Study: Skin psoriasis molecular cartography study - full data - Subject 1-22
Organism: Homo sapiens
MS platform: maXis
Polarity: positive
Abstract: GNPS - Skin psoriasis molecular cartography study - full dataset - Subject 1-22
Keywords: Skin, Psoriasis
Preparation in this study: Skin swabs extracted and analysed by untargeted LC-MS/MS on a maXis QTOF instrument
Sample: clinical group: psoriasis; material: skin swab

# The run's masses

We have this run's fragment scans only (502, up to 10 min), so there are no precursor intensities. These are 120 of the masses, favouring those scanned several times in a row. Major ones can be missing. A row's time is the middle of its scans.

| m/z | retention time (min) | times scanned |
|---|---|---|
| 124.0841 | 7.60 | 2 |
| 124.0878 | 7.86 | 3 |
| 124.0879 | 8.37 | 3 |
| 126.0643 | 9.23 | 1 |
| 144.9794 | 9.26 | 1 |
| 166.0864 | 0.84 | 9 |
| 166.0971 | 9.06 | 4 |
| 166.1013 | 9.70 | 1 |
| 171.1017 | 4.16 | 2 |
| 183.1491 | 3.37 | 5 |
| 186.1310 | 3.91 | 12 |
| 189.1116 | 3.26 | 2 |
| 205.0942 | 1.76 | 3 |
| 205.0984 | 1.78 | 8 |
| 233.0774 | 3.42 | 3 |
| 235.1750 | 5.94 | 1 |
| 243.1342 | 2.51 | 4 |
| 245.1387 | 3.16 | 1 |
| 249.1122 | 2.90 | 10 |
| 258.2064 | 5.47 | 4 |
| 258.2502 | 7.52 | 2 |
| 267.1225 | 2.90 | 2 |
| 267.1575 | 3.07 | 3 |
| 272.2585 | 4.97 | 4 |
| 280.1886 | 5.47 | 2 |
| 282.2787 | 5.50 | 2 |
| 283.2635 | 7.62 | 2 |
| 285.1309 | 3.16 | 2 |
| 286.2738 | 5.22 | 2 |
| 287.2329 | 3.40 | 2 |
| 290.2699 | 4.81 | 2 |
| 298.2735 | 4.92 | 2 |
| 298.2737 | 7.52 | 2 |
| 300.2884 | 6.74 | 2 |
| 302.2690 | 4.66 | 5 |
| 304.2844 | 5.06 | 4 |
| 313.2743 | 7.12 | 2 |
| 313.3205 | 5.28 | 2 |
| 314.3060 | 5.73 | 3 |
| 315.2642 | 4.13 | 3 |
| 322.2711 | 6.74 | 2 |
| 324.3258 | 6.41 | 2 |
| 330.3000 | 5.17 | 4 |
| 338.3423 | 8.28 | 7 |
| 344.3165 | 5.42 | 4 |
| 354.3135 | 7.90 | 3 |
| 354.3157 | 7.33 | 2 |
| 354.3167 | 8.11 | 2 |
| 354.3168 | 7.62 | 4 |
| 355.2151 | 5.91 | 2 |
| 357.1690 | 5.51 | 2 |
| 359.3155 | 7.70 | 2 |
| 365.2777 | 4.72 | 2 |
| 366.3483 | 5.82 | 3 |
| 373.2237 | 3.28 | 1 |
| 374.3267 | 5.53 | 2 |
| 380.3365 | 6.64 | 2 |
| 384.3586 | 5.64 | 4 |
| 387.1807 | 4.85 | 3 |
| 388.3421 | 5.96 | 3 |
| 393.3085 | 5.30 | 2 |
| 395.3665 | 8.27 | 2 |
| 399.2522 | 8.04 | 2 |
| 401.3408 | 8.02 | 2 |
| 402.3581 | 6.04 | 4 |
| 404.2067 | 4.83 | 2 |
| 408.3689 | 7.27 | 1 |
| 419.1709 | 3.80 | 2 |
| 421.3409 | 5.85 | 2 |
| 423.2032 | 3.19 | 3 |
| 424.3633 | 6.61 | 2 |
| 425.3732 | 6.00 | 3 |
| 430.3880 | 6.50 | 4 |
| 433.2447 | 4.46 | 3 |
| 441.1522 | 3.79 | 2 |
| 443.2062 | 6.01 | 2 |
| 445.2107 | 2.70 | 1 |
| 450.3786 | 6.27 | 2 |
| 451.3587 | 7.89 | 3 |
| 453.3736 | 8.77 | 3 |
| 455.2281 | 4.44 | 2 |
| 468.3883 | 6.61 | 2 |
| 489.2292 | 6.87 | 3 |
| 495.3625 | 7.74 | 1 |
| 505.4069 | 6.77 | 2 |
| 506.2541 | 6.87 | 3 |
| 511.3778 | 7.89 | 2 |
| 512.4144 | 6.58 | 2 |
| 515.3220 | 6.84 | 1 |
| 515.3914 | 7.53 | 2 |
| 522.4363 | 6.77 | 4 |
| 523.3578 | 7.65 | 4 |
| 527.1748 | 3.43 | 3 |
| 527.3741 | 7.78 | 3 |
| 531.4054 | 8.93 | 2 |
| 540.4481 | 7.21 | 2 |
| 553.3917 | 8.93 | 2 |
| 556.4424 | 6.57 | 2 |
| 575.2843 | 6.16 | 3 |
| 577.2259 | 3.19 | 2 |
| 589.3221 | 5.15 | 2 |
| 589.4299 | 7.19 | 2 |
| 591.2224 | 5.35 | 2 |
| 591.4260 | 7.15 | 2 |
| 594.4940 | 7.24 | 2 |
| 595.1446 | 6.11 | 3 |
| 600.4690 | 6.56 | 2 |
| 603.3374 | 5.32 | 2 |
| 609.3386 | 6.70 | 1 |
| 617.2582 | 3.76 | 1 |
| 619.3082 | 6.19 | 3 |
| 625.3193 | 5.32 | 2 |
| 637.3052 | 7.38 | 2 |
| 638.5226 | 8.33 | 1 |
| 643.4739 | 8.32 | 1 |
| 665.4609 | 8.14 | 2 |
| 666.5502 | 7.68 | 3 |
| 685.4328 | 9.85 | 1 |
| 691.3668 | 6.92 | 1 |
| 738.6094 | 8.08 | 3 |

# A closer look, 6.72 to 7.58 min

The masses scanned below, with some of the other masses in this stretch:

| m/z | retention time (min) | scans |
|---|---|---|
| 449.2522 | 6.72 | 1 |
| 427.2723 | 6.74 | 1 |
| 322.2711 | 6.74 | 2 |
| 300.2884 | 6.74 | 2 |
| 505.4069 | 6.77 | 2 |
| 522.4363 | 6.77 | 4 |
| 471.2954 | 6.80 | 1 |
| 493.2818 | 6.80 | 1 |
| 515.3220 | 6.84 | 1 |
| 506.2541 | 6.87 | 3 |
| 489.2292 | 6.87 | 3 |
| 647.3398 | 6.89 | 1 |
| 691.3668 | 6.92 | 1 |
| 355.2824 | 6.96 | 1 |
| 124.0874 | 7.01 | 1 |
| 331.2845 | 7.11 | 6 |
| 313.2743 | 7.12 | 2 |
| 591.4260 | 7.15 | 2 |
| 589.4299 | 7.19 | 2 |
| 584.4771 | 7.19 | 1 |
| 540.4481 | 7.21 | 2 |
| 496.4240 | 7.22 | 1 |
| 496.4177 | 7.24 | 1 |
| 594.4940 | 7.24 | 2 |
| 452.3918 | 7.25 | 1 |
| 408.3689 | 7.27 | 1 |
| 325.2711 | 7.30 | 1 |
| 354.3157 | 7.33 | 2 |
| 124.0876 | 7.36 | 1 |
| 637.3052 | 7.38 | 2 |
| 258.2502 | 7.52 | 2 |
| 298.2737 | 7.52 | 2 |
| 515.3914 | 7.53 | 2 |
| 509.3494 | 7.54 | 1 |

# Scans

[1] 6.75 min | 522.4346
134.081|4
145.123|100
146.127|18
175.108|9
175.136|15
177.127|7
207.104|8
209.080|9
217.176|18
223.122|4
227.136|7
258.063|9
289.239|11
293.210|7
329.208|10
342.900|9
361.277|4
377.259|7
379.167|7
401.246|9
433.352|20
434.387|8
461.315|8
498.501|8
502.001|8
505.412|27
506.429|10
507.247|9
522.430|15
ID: Tentatively 1,6,11,16,21,26,31-heptaoxacyclopentatriacontane, C1CCOCCCCOCCCCOCCCCOCCCCOCCCCOCCCCOC1 (C28H56O7, [M+NH4]+). This scan alone may not settle the call.
Structure candidates for C28H56O7 [M+NH4]+, most likely first: 1,6,11,16,21,26,31-heptaoxacyclopentatriacontane, C1CCOCCCCOCCCCOCCCCOCCCCOCCCCOCCCCOC1: 0.58 | other: 0.42
Fragment ions: 145.123 C8H17O2+ | 175.136 C12H17N+• | 177.127 C12H17O+ | 289.239 C16H33O4+ | 433.352 C24H49O6+ loss of C4H11NO | 505.412 C28H57O7+ loss of NH3 | 522.430 C28H60NO7+ (precursor)

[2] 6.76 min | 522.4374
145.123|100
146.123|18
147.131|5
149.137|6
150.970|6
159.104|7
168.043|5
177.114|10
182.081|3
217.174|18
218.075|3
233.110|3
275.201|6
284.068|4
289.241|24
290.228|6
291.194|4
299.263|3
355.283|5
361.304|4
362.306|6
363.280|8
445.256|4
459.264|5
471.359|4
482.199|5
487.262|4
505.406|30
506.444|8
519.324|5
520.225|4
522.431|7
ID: Tentatively 1,6,11,16,21,26,31-heptaoxacyclopentatriacontane, C1CCOCCCCOCCCCOCCCCOCCCCOCCCCOCCCCOC1 (C28H56O7, [M+NH4]+). This scan alone may not settle the call.
Structure candidates for C28H56O7 [M+NH4]+, most likely first: 1,6,11,16,21,26,31-heptaoxacyclopentatriacontane, C1CCOCCCCOCCCCOCCCCOCCCCOCCCCOCCCCOC1: 0.58 | other: 0.42
Fragment ions: 145.123 C8H17O2+ | 275.201 C18H27O2+ | 505.406 C28H57O7+ loss of NH3 | 522.431 C28H60NO7+ (precursor)

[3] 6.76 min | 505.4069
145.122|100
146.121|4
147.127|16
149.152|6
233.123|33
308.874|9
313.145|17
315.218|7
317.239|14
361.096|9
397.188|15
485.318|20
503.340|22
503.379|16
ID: Comes out with scan 1, and together they fit one molecule, C28H56O7, as [M+NH4]+ there and [M+H]+ here. The ion is then C28H57O7+.

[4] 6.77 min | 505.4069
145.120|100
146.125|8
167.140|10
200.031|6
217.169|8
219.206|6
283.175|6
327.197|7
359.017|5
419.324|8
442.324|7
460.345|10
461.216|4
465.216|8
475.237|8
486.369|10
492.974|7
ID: Elutes with scan 1, and the two masses fit one molecule, C28H56O7, as [M+NH4]+ there and [M+H]+ here. The ion is then C28H57O7+.

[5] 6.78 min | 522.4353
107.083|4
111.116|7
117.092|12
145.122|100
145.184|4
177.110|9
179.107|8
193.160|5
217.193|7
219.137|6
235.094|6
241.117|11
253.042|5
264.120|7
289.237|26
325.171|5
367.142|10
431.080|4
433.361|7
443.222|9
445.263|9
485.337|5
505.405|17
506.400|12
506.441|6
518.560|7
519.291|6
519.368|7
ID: Ion formula probably C28H60NO7+.
Fragment ions: 111.116 C8H15+ | 117.092 C6H13O2+ | 145.122 C8H17O2+ | 179.107 C11H15O2+ | 193.160 C13H21O+ | 219.137 C14H19O2+ | 289.237 C16H33O4+

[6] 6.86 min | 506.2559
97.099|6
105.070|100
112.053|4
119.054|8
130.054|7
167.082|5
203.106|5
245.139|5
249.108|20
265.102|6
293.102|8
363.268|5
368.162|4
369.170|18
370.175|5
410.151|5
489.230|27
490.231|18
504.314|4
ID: Ion C30H36NO6+, likely [M+NH4]+ of C30H32O6; structure open. This scan alone may not settle the call.
Structure candidates for C30H32O6 [M+NH4]+, most likely first: Cc1ccc(C2OCC(C3OC(c4ccc(C)cc4)OC4COC(c5ccc(C)cc5)OC43)O2)cc1: 0.18 | other: 0.82
Fragment ions: 105.070 C8H9+ | 203.106 C13H15O2+ | 245.139 C12H21O5+ | 265.102 C21H13+ | 293.102 C15H17O6+ | 369.170 C22H25O5+ | 489.230 C30H33O6+ loss of NH3 | 490.231 C30H34O6+•

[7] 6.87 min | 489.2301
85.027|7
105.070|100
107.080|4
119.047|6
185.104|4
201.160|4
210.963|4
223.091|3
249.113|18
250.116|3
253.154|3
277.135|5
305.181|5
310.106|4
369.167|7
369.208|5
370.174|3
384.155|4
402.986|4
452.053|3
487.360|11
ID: Comes out with scan 6, and the two masses fit one molecule, C30H32O6, as [M+NH4]+ there and [M+H]+ here. That would make the ion C30H33O6+.
Fragment ions: 85.027 C4H5O2+ | 105.070 C8H9+ | 249.113 C14H17O4+ | 369.167 C22H25O5+ | 369.208 C23H29O4+

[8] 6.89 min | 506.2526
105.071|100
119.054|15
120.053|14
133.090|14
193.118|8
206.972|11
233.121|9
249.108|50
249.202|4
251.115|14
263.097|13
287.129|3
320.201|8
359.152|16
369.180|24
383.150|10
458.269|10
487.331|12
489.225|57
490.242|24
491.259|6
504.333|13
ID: The ion is C30H36NO6+. This scan alone may not settle the call.

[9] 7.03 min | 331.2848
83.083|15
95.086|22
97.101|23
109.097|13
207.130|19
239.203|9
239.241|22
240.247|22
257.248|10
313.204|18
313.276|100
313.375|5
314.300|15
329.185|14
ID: The ion is C19H39O4+.

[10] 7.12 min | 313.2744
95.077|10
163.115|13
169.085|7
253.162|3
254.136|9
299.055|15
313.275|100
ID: Ion formula probably C19H37O3+. This scan alone may not settle the call.

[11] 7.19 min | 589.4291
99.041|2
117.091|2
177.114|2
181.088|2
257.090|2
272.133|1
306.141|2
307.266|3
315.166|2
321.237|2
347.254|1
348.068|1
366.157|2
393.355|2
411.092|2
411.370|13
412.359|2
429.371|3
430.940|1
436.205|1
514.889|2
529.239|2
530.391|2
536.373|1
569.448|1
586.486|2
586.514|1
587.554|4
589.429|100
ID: Ion formula probably C30H62NaO9+. This ion alone may not settle the call.

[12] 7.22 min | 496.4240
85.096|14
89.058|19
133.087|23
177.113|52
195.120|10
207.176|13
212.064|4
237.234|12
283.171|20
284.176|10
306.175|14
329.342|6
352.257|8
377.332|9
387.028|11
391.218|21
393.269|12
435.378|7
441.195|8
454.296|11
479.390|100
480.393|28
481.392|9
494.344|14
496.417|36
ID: Ion formula probably C26H58NO7+. This scan alone may not settle the call.

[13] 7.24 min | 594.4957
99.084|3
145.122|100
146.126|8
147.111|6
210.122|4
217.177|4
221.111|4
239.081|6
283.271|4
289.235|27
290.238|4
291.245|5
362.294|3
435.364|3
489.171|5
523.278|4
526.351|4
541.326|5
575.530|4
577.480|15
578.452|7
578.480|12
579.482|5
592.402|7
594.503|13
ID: Ion formula probably C32H68NO8+.
Fragment ions: 145.122 C8H17O2+ | 289.235 C16H33O4+

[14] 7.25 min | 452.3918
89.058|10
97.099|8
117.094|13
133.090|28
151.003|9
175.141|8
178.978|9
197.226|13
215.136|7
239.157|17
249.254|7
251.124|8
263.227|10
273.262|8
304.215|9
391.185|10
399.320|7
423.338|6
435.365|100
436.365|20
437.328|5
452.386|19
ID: Ion formula probably C24H54NO6+. This ion alone may not settle the call.
Fragment ions: 197.226 C14H29+ | 435.365 C24H51O6+ loss of NH3 | 436.365 C23H50NO6+ loss of CH4

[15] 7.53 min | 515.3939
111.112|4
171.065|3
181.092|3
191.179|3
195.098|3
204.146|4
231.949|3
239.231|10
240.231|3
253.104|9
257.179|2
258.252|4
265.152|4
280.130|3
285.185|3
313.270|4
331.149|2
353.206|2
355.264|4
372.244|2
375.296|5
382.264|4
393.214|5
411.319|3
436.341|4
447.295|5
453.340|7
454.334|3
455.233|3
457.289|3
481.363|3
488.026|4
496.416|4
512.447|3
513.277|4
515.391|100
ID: Ion formula probably C27H56NaO7+. This ion alone may not settle the call.

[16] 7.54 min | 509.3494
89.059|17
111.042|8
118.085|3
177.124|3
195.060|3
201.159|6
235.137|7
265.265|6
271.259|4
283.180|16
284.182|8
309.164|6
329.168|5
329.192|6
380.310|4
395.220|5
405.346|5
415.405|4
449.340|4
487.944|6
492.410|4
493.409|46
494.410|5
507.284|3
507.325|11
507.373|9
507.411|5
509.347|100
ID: By mass alone: 118.085 C5H12NO2+, 89.059 C4H9O2+. No formula scored well. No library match.

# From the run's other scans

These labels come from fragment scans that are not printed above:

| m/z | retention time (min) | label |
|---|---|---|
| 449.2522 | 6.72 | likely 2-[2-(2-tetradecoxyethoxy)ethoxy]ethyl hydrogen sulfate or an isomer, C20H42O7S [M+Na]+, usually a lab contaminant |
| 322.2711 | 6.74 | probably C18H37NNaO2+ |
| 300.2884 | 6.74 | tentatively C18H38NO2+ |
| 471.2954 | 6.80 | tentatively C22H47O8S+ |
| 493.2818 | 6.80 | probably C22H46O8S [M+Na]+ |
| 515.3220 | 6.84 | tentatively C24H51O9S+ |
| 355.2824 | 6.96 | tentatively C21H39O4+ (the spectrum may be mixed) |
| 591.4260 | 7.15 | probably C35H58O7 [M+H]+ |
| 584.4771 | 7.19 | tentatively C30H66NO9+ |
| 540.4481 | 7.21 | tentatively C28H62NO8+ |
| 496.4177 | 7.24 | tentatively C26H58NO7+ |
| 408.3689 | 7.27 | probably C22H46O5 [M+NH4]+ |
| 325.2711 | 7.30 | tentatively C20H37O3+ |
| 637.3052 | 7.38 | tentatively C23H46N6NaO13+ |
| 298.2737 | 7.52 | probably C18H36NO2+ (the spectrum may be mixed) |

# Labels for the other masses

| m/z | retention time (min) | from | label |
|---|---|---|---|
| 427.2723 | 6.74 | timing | probably [M+H]+ of the molecule that gives 449.2522 (C20H42O7S), usually a lab contaminant |
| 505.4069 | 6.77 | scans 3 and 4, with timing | probably [M+H]+ of the molecule that gives 522.4363 (C28H56O7), usually a lab contaminant |
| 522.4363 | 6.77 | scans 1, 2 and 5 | tentatively 1,6,11,16,21,26,31-heptaoxacyclopentatriacontane, C28H56O7 [M+NH4]+, usually a lab contaminant |
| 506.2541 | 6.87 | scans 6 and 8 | probably C30H32O6 [M+NH4]+ |
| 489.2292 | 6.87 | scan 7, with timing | probably [M+H]+ of the molecule that gives 506.2541 (C30H32O6) |
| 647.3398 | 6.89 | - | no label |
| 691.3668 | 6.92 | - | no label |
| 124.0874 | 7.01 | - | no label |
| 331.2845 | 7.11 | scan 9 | probably C19H39O4+ |
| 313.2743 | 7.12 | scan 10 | tentatively C19H37O3+ |
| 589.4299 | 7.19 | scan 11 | tentatively C30H62NaO9+ |
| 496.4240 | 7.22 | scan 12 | tentatively C26H58NO7+ |
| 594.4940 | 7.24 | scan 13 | tentatively C32H68NO8+ |
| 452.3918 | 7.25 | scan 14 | tentatively C24H54NO6+ |
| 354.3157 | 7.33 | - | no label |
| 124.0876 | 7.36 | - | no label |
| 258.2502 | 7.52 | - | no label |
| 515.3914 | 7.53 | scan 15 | tentatively C27H56NaO7+ |
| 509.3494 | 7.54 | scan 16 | no label |

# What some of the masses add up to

- At 6.72 min, 2 masses probably come from one molecule, likely 2-[2-(2-tetradecoxyethoxy)ethoxy]ethyl hydrogen sulfate or an isomer (C20H42O7S), usually a lab contaminant: 449.2522 [M+Na]+ and 427.2723 [M+H]+.
- At 6.77 min, 2 masses probably come from one molecule, tentatively 1,6,11,16,21,26,31-heptaoxacyclopentatriacontane (C28H56O7), usually a lab contaminant: 522.4363 [M+NH4]+ and 505.4069 [M+H]+.
- At 6.87 min, 2 masses probably come from one molecule, C30H32O6: 506.2541 [M+NH4]+ and 489.2292 [M+H]+.